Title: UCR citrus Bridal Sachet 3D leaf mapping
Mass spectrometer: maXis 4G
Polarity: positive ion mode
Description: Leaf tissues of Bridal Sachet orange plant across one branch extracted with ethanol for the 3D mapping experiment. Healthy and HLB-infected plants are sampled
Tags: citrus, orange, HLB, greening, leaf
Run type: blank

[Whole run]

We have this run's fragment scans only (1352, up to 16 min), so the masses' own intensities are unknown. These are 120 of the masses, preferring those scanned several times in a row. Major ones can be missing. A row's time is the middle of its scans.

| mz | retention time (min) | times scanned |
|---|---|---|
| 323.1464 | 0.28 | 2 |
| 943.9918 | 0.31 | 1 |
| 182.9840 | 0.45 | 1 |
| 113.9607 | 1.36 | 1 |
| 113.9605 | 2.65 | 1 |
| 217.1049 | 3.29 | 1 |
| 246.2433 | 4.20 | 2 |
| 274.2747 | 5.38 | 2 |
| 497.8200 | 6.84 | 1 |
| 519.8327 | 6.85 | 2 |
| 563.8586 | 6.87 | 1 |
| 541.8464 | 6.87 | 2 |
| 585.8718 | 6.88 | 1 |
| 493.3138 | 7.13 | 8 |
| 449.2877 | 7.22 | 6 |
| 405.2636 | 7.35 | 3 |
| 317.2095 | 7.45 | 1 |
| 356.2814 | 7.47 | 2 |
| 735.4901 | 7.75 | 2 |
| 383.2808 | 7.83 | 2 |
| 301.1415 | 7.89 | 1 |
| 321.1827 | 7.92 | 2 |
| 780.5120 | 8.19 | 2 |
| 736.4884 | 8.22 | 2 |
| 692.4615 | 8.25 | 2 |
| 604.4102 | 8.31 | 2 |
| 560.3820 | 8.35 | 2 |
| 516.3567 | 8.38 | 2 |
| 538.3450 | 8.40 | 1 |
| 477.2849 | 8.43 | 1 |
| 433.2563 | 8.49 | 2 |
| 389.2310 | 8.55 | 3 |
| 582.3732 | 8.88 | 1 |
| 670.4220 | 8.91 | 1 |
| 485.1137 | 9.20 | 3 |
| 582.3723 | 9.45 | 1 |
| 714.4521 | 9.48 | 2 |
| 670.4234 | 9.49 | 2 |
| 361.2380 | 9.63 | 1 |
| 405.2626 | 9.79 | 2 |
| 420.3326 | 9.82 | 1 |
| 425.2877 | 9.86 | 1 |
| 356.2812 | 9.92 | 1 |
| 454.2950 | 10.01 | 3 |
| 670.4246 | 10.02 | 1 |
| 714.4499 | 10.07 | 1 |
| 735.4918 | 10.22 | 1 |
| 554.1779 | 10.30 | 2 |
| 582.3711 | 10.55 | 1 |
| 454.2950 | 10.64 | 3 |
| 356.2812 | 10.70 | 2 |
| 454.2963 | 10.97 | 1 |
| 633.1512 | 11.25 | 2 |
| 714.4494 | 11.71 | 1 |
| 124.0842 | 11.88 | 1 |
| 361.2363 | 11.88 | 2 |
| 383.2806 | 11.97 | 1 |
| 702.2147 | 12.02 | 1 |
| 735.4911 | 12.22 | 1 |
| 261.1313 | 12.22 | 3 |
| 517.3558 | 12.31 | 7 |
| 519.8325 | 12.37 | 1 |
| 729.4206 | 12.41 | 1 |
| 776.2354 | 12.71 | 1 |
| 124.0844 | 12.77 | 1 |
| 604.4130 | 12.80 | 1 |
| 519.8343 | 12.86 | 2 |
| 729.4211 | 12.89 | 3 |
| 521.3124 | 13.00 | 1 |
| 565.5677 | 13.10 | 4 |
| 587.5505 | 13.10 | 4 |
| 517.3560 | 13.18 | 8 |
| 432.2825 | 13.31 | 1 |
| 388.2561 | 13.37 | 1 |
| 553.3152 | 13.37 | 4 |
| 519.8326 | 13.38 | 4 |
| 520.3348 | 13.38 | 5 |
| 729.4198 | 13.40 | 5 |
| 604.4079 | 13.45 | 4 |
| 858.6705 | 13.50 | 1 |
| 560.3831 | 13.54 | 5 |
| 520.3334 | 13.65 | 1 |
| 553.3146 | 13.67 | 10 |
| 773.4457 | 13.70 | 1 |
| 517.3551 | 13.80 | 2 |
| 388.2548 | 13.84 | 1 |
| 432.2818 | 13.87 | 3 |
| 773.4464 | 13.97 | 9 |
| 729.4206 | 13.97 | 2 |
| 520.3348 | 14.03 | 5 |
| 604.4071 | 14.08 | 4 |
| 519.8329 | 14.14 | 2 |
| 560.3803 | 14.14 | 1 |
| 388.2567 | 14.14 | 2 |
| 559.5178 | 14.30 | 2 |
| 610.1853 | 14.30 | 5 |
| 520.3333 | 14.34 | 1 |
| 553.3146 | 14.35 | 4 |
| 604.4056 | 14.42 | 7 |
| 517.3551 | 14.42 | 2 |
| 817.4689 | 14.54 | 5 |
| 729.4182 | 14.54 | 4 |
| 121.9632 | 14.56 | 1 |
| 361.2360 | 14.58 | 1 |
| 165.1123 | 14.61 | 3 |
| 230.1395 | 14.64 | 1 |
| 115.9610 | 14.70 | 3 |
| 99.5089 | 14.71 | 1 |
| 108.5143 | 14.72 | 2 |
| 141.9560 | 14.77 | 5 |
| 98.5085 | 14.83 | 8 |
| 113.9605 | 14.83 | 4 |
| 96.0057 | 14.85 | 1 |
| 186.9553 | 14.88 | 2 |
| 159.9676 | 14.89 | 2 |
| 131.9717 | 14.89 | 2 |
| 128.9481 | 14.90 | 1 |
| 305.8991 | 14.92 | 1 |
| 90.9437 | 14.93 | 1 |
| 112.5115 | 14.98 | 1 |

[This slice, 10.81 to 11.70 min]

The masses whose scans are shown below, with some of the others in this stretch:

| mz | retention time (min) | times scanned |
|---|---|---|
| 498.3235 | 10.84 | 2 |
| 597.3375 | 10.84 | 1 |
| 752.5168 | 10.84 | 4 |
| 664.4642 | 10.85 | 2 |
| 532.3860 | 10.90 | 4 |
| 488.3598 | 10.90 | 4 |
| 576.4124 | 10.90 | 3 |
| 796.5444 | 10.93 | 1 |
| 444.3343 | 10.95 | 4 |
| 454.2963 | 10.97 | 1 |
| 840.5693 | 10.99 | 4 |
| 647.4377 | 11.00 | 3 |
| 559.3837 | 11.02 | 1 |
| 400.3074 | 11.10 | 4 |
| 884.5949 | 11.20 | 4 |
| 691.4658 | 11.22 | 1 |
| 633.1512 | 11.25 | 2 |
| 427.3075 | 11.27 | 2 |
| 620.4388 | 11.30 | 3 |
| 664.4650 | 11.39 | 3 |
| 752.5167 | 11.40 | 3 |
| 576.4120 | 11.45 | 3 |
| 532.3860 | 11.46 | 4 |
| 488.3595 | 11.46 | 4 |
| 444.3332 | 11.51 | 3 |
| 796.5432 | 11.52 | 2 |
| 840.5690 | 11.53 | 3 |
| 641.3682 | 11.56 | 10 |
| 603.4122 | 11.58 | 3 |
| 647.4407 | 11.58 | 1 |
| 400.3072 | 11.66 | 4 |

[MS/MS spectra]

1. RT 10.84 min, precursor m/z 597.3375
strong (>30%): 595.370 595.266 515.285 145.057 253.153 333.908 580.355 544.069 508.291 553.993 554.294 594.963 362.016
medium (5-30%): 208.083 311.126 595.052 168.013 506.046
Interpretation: Ion formula C30H54KO9+; adduct and structure open. This ion alone may not settle the call.

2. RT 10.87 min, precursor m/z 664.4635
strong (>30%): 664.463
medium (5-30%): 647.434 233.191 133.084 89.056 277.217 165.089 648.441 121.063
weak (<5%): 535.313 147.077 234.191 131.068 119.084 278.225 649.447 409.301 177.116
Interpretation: Neutral losses: NH3 to 647.434. [M+NH4]+ of C34H62O11; best candidate, uncertain: Oxtoxynol-10, CC(C)(C)CC(C)(C)c1ccc(OCCOCCOCCOCCOCCOCCOCCOCCOCCOCCO)cc1. Estimated probability 0.58. Likely class: Benzene and substituted derivatives.
Structure candidates for C34H62O11 [M+NH4]+, most likely first: Oxtoxynol-10, CC(C)(C)CC(C)(C)c1ccc(OCCOCCOCCOCCOCCOCCOCCOCCOCCOCCO)cc1: 0.58; CCCCCCCCc1ccc(OCCOCCOCCOCCOCCOCCOCCOCCOCCOCCO)cc1: 0.10; CCCCCC(C)(C)c1ccc(OCCOCCOCCOCCOCCOCCOCCOCCOCCOCCO)cc1: 0.04; other: 0.28

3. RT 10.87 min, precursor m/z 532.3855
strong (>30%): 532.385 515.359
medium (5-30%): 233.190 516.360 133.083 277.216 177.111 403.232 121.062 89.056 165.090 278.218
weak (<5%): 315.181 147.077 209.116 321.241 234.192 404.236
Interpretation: Neutral losses: NH3 to 515.359. [M+NH4]+ of C28H50O8, probably CC(C)(C)CC(C)(C)c1ccc(OCCOCCOCCOCCOCCOCCOCCO)cc1. Estimated probability 0.76.
Structure candidates for C28H50O8 [M+NH4]+, most likely first: CC(C)(C)CC(C)(C)c1ccc(OCCOCCOCCOCCOCCOCCOCCO)cc1: 0.76; CCCCCC(C)(C)c1ccc(OCCOCCOCCOCCOCCOCCOCCO)cc1: 0.04; other: 0.20

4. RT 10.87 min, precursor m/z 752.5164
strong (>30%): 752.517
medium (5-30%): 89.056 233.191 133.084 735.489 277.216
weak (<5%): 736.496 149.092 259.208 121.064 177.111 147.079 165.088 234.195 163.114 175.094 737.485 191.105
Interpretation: Neutral losses: NH3 to 735.489. C38H74NO13+; most likely C38H70O13 as [M+NH4]+. No structure assigned. Estimated probability 0.91.
Structure candidates for C38H70O13 [M+NH4]+, most likely first: CC(C)(C)CC(C)(C)c1ccc(OCCOCCOCCOCCOCCOCCOCCOCCOCCOCCOCCOCCO)cc1: 0.54; CCCCCCCCc1ccc(OCCOCCOCCOCCOCCOCCOCCOCCOCCOCCOCCOCCO)cc1: 0.08; other: 0.38

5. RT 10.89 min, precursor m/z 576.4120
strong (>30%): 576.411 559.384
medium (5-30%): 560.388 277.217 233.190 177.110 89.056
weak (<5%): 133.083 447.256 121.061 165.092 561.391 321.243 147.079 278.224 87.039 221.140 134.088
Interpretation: Neutral losses: NH3 to 559.384. [M+NH4]+ of C30H54O9, probably Anapoe-X-114, CC(C)(C)CC(C)(C)c1ccc(OCCOCCOCCOCCOCCOCCOCCOCCO)cc1. Estimated probability 0.74. Likely class: Benzene and substituted derivatives.
Structure candidates for C30H54O9 [M+NH4]+, most likely first: Anapoe-X-114, CC(C)(C)CC(C)(C)c1ccc(OCCOCCOCCOCCOCCOCCOCCOCCO)cc1: 0.74; CCCCCCCCc1ccc(OCCOCCOCCOCCOCCOCCOCCOCCO)cc1: 0.04; other: 0.22

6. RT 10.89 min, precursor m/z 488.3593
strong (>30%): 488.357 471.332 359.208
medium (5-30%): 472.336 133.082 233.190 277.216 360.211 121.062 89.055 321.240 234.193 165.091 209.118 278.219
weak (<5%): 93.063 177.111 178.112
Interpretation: Neutral losses: NH3 to 471.332. [M+NH4]+ of C26H46O7, probably CC(C)(C)CC(C)(C)c1ccc(OCCOCCOCCOCCOCCOCCO)cc1. Estimated probability 0.74. Likely class: Benzene and substituted derivatives.
Structure candidates for C26H46O7 [M+NH4]+, most likely first: CC(C)(C)CC(C)(C)c1ccc(OCCOCCOCCOCCOCCOCCO)cc1: 0.74; other: 0.26

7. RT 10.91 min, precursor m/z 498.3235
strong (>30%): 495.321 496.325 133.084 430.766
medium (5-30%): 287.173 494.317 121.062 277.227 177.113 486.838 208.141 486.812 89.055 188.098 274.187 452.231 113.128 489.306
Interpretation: Best ion formula, uncertain: C23H48NO10+. The call may need more than this one scan. Much of the strong signal is not assigned to this ion.

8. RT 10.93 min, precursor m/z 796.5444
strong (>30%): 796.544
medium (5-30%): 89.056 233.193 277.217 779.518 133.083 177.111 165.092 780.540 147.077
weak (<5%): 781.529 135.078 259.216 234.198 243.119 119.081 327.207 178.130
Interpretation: Neutral losses: NH3 to 779.518. Best ion formula, uncertain: C40H78NO14+. This scan alone may not settle the call.

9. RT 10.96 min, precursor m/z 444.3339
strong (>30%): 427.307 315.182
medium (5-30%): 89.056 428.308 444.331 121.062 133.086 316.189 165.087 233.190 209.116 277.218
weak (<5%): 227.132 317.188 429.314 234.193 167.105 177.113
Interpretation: Neutral losses: NH3 to 427.307. [M+NH4]+ of C24H42O6, probably CC(C)(C)CC(C)(C)c1ccc(OCCOCCOCCOCCOCCO)cc1. Estimated probability 0.74. Likely class: Benzene and substituted derivatives.
Structure candidates for C24H42O6 [M+NH4]+, most likely first: CC(C)(C)CC(C)(C)c1ccc(OCCOCCOCCOCCOCCO)cc1: 0.74; CCCCCC(C)(C)c1ccc(OCCOCCOCCOCCOCCO)cc1: 0.05; other: 0.21

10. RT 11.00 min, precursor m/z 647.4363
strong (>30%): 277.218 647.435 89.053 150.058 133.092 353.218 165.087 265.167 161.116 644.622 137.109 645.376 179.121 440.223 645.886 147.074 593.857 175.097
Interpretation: Best ion formula, uncertain: C34H63O11+. This scan alone may not settle the call. Much of the strong signal is not assigned to this ion.

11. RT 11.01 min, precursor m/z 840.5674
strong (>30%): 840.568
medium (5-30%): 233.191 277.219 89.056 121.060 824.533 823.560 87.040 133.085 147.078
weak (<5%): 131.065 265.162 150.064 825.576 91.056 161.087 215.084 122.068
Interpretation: Best ion formula, uncertain: C42H82NO15+.

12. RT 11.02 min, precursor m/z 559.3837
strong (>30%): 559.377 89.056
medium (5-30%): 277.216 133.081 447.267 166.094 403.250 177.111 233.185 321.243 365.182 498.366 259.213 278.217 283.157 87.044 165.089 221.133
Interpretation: Best ion formula, uncertain: C30H55O9+. This scan alone may not settle the call. Much of the strong signal is not assigned to this ion.

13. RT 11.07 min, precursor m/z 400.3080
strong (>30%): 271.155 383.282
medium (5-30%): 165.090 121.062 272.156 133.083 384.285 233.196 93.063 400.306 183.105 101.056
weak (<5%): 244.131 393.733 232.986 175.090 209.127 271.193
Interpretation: Neutral losses: NH3 to 383.282. Ion formula C22H42NO5+; adduct and structure open. This scan alone may not settle the call. Estimated probability 0.97.

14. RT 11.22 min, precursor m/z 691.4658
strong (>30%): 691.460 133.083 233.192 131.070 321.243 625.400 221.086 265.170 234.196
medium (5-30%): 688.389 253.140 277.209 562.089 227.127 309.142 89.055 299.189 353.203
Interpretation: Best ion formula, uncertain: C36H67O12+. This scan alone may not settle the call. Much of the strong signal is not assigned to this ion.

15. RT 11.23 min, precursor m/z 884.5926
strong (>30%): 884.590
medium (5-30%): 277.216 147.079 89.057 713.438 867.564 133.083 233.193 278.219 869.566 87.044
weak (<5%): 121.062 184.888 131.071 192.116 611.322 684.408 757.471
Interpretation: Neutral losses: NH3 to 867.564. Fragments with one fitting formula: 87.044 C4H7O2+. No formula scored well. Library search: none.

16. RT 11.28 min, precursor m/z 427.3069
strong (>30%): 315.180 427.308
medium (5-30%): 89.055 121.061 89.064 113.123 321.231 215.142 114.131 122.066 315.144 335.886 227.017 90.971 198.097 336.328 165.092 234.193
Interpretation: Ion formula C24H43O6+; adduct and structure open. This scan alone may not settle the call.

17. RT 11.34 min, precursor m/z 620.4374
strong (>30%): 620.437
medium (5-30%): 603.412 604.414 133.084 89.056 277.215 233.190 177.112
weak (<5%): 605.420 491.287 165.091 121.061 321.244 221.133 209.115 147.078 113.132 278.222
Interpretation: Neutral losses: NH3 to 603.412. [M+NH4]+ of C32H58O10; best candidate, uncertain: Igepal CA, CC(C)(C)CC(C)(C)c1ccc(OCCOCCOCCOCCOCCOCCOCCOCCOCCO)cc1. Estimated probability 0.59.
Structure candidates for C32H58O10 [M+NH4]+, most likely first: Igepal CA, CC(C)(C)CC(C)(C)c1ccc(OCCOCCOCCOCCOCCOCCOCCOCCOCCO)cc1: 0.59; CCCCCCCCc1ccc(OCCOCCOCCOCCOCCOCCOCCOCCOCCO)cc1: 0.13; other: 0.28

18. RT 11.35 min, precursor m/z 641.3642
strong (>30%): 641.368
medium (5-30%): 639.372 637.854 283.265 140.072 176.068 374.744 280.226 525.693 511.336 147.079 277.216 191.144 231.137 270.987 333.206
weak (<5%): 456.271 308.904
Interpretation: Ion formula C32H58KO10+; adduct and structure open. This ion alone may not settle the call.

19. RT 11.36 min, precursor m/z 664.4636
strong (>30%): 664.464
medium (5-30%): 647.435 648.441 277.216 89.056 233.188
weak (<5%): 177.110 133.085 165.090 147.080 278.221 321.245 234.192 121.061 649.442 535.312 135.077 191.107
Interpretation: Neutral losses: NH3 to 647.435. [M+NH4]+ of C34H62O11; best candidate, uncertain: Oxtoxynol-10, CC(C)(C)CC(C)(C)c1ccc(OCCOCCOCCOCCOCCOCCOCCOCCOCCOCCO)cc1. Estimated probability 0.59. Likely class: Benzene and substituted derivatives.
Structure candidates for C34H62O11 [M+NH4]+, most likely first: Oxtoxynol-10, CC(C)(C)CC(C)(C)c1ccc(OCCOCCOCCOCCOCCOCCOCCOCCOCCOCCO)cc1: 0.59; CCCCCCCCc1ccc(OCCOCCOCCOCCOCCOCCOCCOCCOCCOCCO)cc1: 0.10; CCCCCC(C)(C)c1ccc(OCCOCCOCCOCCOCCOCCOCCOCCOCCOCCO)cc1: 0.04; other: 0.27

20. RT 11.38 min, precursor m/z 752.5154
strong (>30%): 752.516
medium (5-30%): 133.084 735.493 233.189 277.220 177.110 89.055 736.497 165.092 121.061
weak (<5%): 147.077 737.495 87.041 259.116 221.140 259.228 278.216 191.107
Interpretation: Best ion formula, uncertain: C38H74NO13+. Estimated probability 0.89.

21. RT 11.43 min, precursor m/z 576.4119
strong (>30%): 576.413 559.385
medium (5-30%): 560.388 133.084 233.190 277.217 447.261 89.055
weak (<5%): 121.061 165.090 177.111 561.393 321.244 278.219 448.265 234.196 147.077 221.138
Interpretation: Neutral losses: NH3 to 559.385. [M+NH4]+ of C30H54O9, probably Anapoe-X-114, CC(C)(C)CC(C)(C)c1ccc(OCCOCCOCCOCCOCCOCCOCCOCCO)cc1. Estimated probability 0.75.
Structure candidates for C30H54O9 [M+NH4]+, most likely first: Anapoe-X-114, CC(C)(C)CC(C)(C)c1ccc(OCCOCCOCCOCCOCCOCCOCCOCCO)cc1: 0.75; CCCCCCCCc1ccc(OCCOCCOCCOCCOCCOCCOCCOCCO)cc1: 0.04; other: 0.21

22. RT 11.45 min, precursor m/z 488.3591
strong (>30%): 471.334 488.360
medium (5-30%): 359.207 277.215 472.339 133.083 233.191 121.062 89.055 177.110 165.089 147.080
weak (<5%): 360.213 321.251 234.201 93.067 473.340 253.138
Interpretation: Neutral losses: NH3 to 471.334. [M+NH4]+ of C26H46O7, probably CC(C)(C)CC(C)(C)c1ccc(OCCOCCOCCOCCOCCOCCO)cc1. Estimated probability 0.75. Likely class: Benzene and substituted derivatives.
Structure candidates for C26H46O7 [M+NH4]+, most likely first: CC(C)(C)CC(C)(C)c1ccc(OCCOCCOCCOCCOCCOCCO)cc1: 0.75; other: 0.25

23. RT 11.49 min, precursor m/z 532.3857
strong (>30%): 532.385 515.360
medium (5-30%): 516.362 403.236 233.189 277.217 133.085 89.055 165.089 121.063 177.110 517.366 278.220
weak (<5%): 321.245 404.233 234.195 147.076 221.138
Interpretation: Neutral losses: NH3 to 515.360. [M+NH4]+ of C28H50O8, probably CC(C)(C)CC(C)(C)c1ccc(OCCOCCOCCOCCOCCOCCOCCO)cc1. Estimated probability 0.76. Likely class: Benzene and substituted derivatives.
Structure candidates for C28H50O8 [M+NH4]+, most likely first: CC(C)(C)CC(C)(C)c1ccc(OCCOCCOCCOCCOCCOCCOCCO)cc1: 0.76; CCCCCC(C)(C)c1ccc(OCCOCCOCCOCCOCCOCCOCCO)cc1: 0.04; other: 0.20

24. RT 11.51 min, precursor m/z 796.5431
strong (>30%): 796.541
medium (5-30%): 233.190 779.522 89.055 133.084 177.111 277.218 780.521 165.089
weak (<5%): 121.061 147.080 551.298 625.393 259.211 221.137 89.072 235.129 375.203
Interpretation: Ion formula C40H78NO14+; adduct and structure open. This scan alone may not settle the call.

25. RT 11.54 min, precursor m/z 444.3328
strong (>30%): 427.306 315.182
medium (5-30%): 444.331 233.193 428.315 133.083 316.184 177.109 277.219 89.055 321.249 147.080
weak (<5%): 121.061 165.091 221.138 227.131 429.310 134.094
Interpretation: Neutral losses: NH3 to 427.306. [M+NH4]+ of C24H42O6, probably CC(C)(C)CC(C)(C)c1ccc(OCCOCCOCCOCCOCCO)cc1. Estimated probability 0.74. Likely class: Benzene and substituted derivatives.
Structure candidates for C24H42O6 [M+NH4]+, most likely first: CC(C)(C)CC(C)(C)c1ccc(OCCOCCOCCOCCOCCO)cc1: 0.74; CCCCCC(C)(C)c1ccc(OCCOCCOCCOCCOCCO)cc1: 0.05; other: 0.21

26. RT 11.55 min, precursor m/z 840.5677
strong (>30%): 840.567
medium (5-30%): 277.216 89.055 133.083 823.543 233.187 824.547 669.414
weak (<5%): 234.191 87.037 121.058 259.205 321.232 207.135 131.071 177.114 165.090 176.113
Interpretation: Neutral losses: NH3 to 823.543. Ion formula C42H82NO15+; adduct and structure open. This scan alone may not settle the call.

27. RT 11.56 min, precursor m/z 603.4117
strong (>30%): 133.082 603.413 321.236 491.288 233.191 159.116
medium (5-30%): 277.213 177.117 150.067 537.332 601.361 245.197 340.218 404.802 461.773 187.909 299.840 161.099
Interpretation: Best ion formula, uncertain: C32H59O10+. This scan alone may not settle the call. Much of the strong signal is not assigned to this ion.

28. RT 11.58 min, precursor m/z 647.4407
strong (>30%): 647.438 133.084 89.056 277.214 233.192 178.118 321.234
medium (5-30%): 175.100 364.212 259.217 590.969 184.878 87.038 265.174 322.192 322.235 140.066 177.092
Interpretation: Best ion formula, uncertain: C34H63O11+. This scan alone may not settle the call. Much of the strong signal is not assigned to this ion.

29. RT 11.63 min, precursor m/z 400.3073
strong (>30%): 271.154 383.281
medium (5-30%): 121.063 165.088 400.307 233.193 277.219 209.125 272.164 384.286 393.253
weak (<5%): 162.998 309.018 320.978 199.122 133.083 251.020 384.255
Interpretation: Neutral losses: NH3 to 383.281. [M+NH4]+ of C22H38O5; best candidate, uncertain: Triton X-45(n=4), CC(C)(C)CC(C)(C)c1ccc(OCCOCCOCCOCCO)cc1. Estimated probability 0.52. Likely class: Benzene and substituted derivatives. This scan alone may not settle the call.
Structure candidates for C22H38O5 [M+NH4]+, most likely first: Triton X-45(n=4), CC(C)(C)CC(C)(C)c1ccc(OCCOCCOCCOCCO)cc1: 0.52; other: 0.48

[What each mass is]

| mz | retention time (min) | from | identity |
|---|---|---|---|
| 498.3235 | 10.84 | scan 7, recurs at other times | tentatively C23H48NO10+ (the spectrum may be mixed) (perhaps background, or a peak's tail) |
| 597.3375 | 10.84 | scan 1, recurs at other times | probably C30H54KO9+ (perhaps background, or a peak's tail) |
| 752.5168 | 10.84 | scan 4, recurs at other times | probably C38H70O13 [M+NH4]+ (perhaps background, or a peak's tail) |
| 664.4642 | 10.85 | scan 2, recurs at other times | tentatively Oxtoxynol-10, C34H62O11 [M+NH4]+, usually a lab contaminant (perhaps background, or a peak's tail) |
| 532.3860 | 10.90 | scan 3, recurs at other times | likely CC(C)(C)CC(C)(C)c1ccc(OCCOCCOCCOCCOCCOCCOCCO)cc1, C28H50O8 [M+NH4]+, usually a lab contaminant (perhaps background, or a peak's tail) |
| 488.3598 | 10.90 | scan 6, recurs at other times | likely CC(C)(C)CC(C)(C)c1ccc(OCCOCCOCCOCCOCCOCCO)cc1, C26H46O7 [M+NH4]+, usually a lab contaminant (perhaps background, or a peak's tail) |
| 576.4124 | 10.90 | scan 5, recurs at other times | likely Anapoe-X-114, C30H54O9 [M+NH4]+, usually a lab contaminant (perhaps background, or a peak's tail) |
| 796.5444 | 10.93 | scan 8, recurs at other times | tentatively C40H78NO14+ (perhaps background, or a peak's tail) |
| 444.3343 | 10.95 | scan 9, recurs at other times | likely CC(C)(C)CC(C)(C)c1ccc(OCCOCCOCCOCCOCCO)cc1, C24H42O6 [M+NH4]+, usually a lab contaminant (perhaps background, or a peak's tail) |
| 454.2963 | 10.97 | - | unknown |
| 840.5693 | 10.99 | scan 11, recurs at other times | tentatively C42H82NO15+ (perhaps background, or a peak's tail) |
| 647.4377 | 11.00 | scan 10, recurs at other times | tentatively C34H63O11+ (the spectrum may be mixed) (perhaps background, or a peak's tail) |
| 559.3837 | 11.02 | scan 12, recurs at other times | tentatively C30H55O9+ (the spectrum may be mixed) (perhaps background, or a peak's tail) |
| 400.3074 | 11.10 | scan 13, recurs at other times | probably C22H42NO5+ (perhaps background, or a peak's tail) |
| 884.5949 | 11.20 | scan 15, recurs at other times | unknown (perhaps background, or a peak's tail) |
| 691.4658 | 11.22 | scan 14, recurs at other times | tentatively C36H67O12+ (the spectrum may be mixed) (perhaps background, or a peak's tail) |
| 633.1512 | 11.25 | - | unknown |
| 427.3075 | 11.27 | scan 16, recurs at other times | probably C24H43O6+ (perhaps background, or a peak's tail) |
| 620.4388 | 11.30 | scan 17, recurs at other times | tentatively Igepal CA, C32H58O10 [M+NH4]+, usually a lab contaminant (perhaps background, or a peak's tail) |
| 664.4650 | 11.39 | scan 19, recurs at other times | tentatively Oxtoxynol-10, C34H62O11 [M+NH4]+, usually a lab contaminant (perhaps background, or a peak's tail) |
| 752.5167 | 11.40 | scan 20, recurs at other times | tentatively C38H74NO13+ (perhaps background, or a peak's tail) |
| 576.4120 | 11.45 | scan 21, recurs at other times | likely Anapoe-X-114, C30H54O9 [M+NH4]+, usually a lab contaminant (perhaps background, or a peak's tail) |
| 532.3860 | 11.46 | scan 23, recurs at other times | likely CC(C)(C)CC(C)(C)c1ccc(OCCOCCOCCOCCOCCOCCOCCO)cc1, C28H50O8 [M+NH4]+, usually a lab contaminant (perhaps background, or a peak's tail) |
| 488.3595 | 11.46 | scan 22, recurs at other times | likely CC(C)(C)CC(C)(C)c1ccc(OCCOCCOCCOCCOCCOCCO)cc1, C26H46O7 [M+NH4]+, usually a lab contaminant (perhaps background, or a peak's tail) |
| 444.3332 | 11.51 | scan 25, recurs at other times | likely CC(C)(C)CC(C)(C)c1ccc(OCCOCCOCCOCCOCCO)cc1, C24H42O6 [M+NH4]+, usually a lab contaminant (perhaps background, or a peak's tail) |
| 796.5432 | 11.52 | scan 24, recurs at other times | probably C40H78NO14+ (perhaps background, or a peak's tail) |
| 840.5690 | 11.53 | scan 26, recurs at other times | probably C42H82NO15+ (perhaps background, or a peak's tail) |
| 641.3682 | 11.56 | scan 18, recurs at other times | probably C32H58KO10+ (perhaps background, or a peak's tail) |
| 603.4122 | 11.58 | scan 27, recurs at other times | tentatively C32H59O10+ (the spectrum may be mixed) (perhaps background, or a peak's tail) |
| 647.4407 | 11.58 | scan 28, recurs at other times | tentatively C34H63O11+ (the spectrum may be mixed) (perhaps background, or a peak's tail) |
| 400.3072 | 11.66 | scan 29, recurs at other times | tentatively Triton X-45(n=4), C22H38O5 [M+NH4]+, usually a lab contaminant (perhaps background, or a peak's tail) |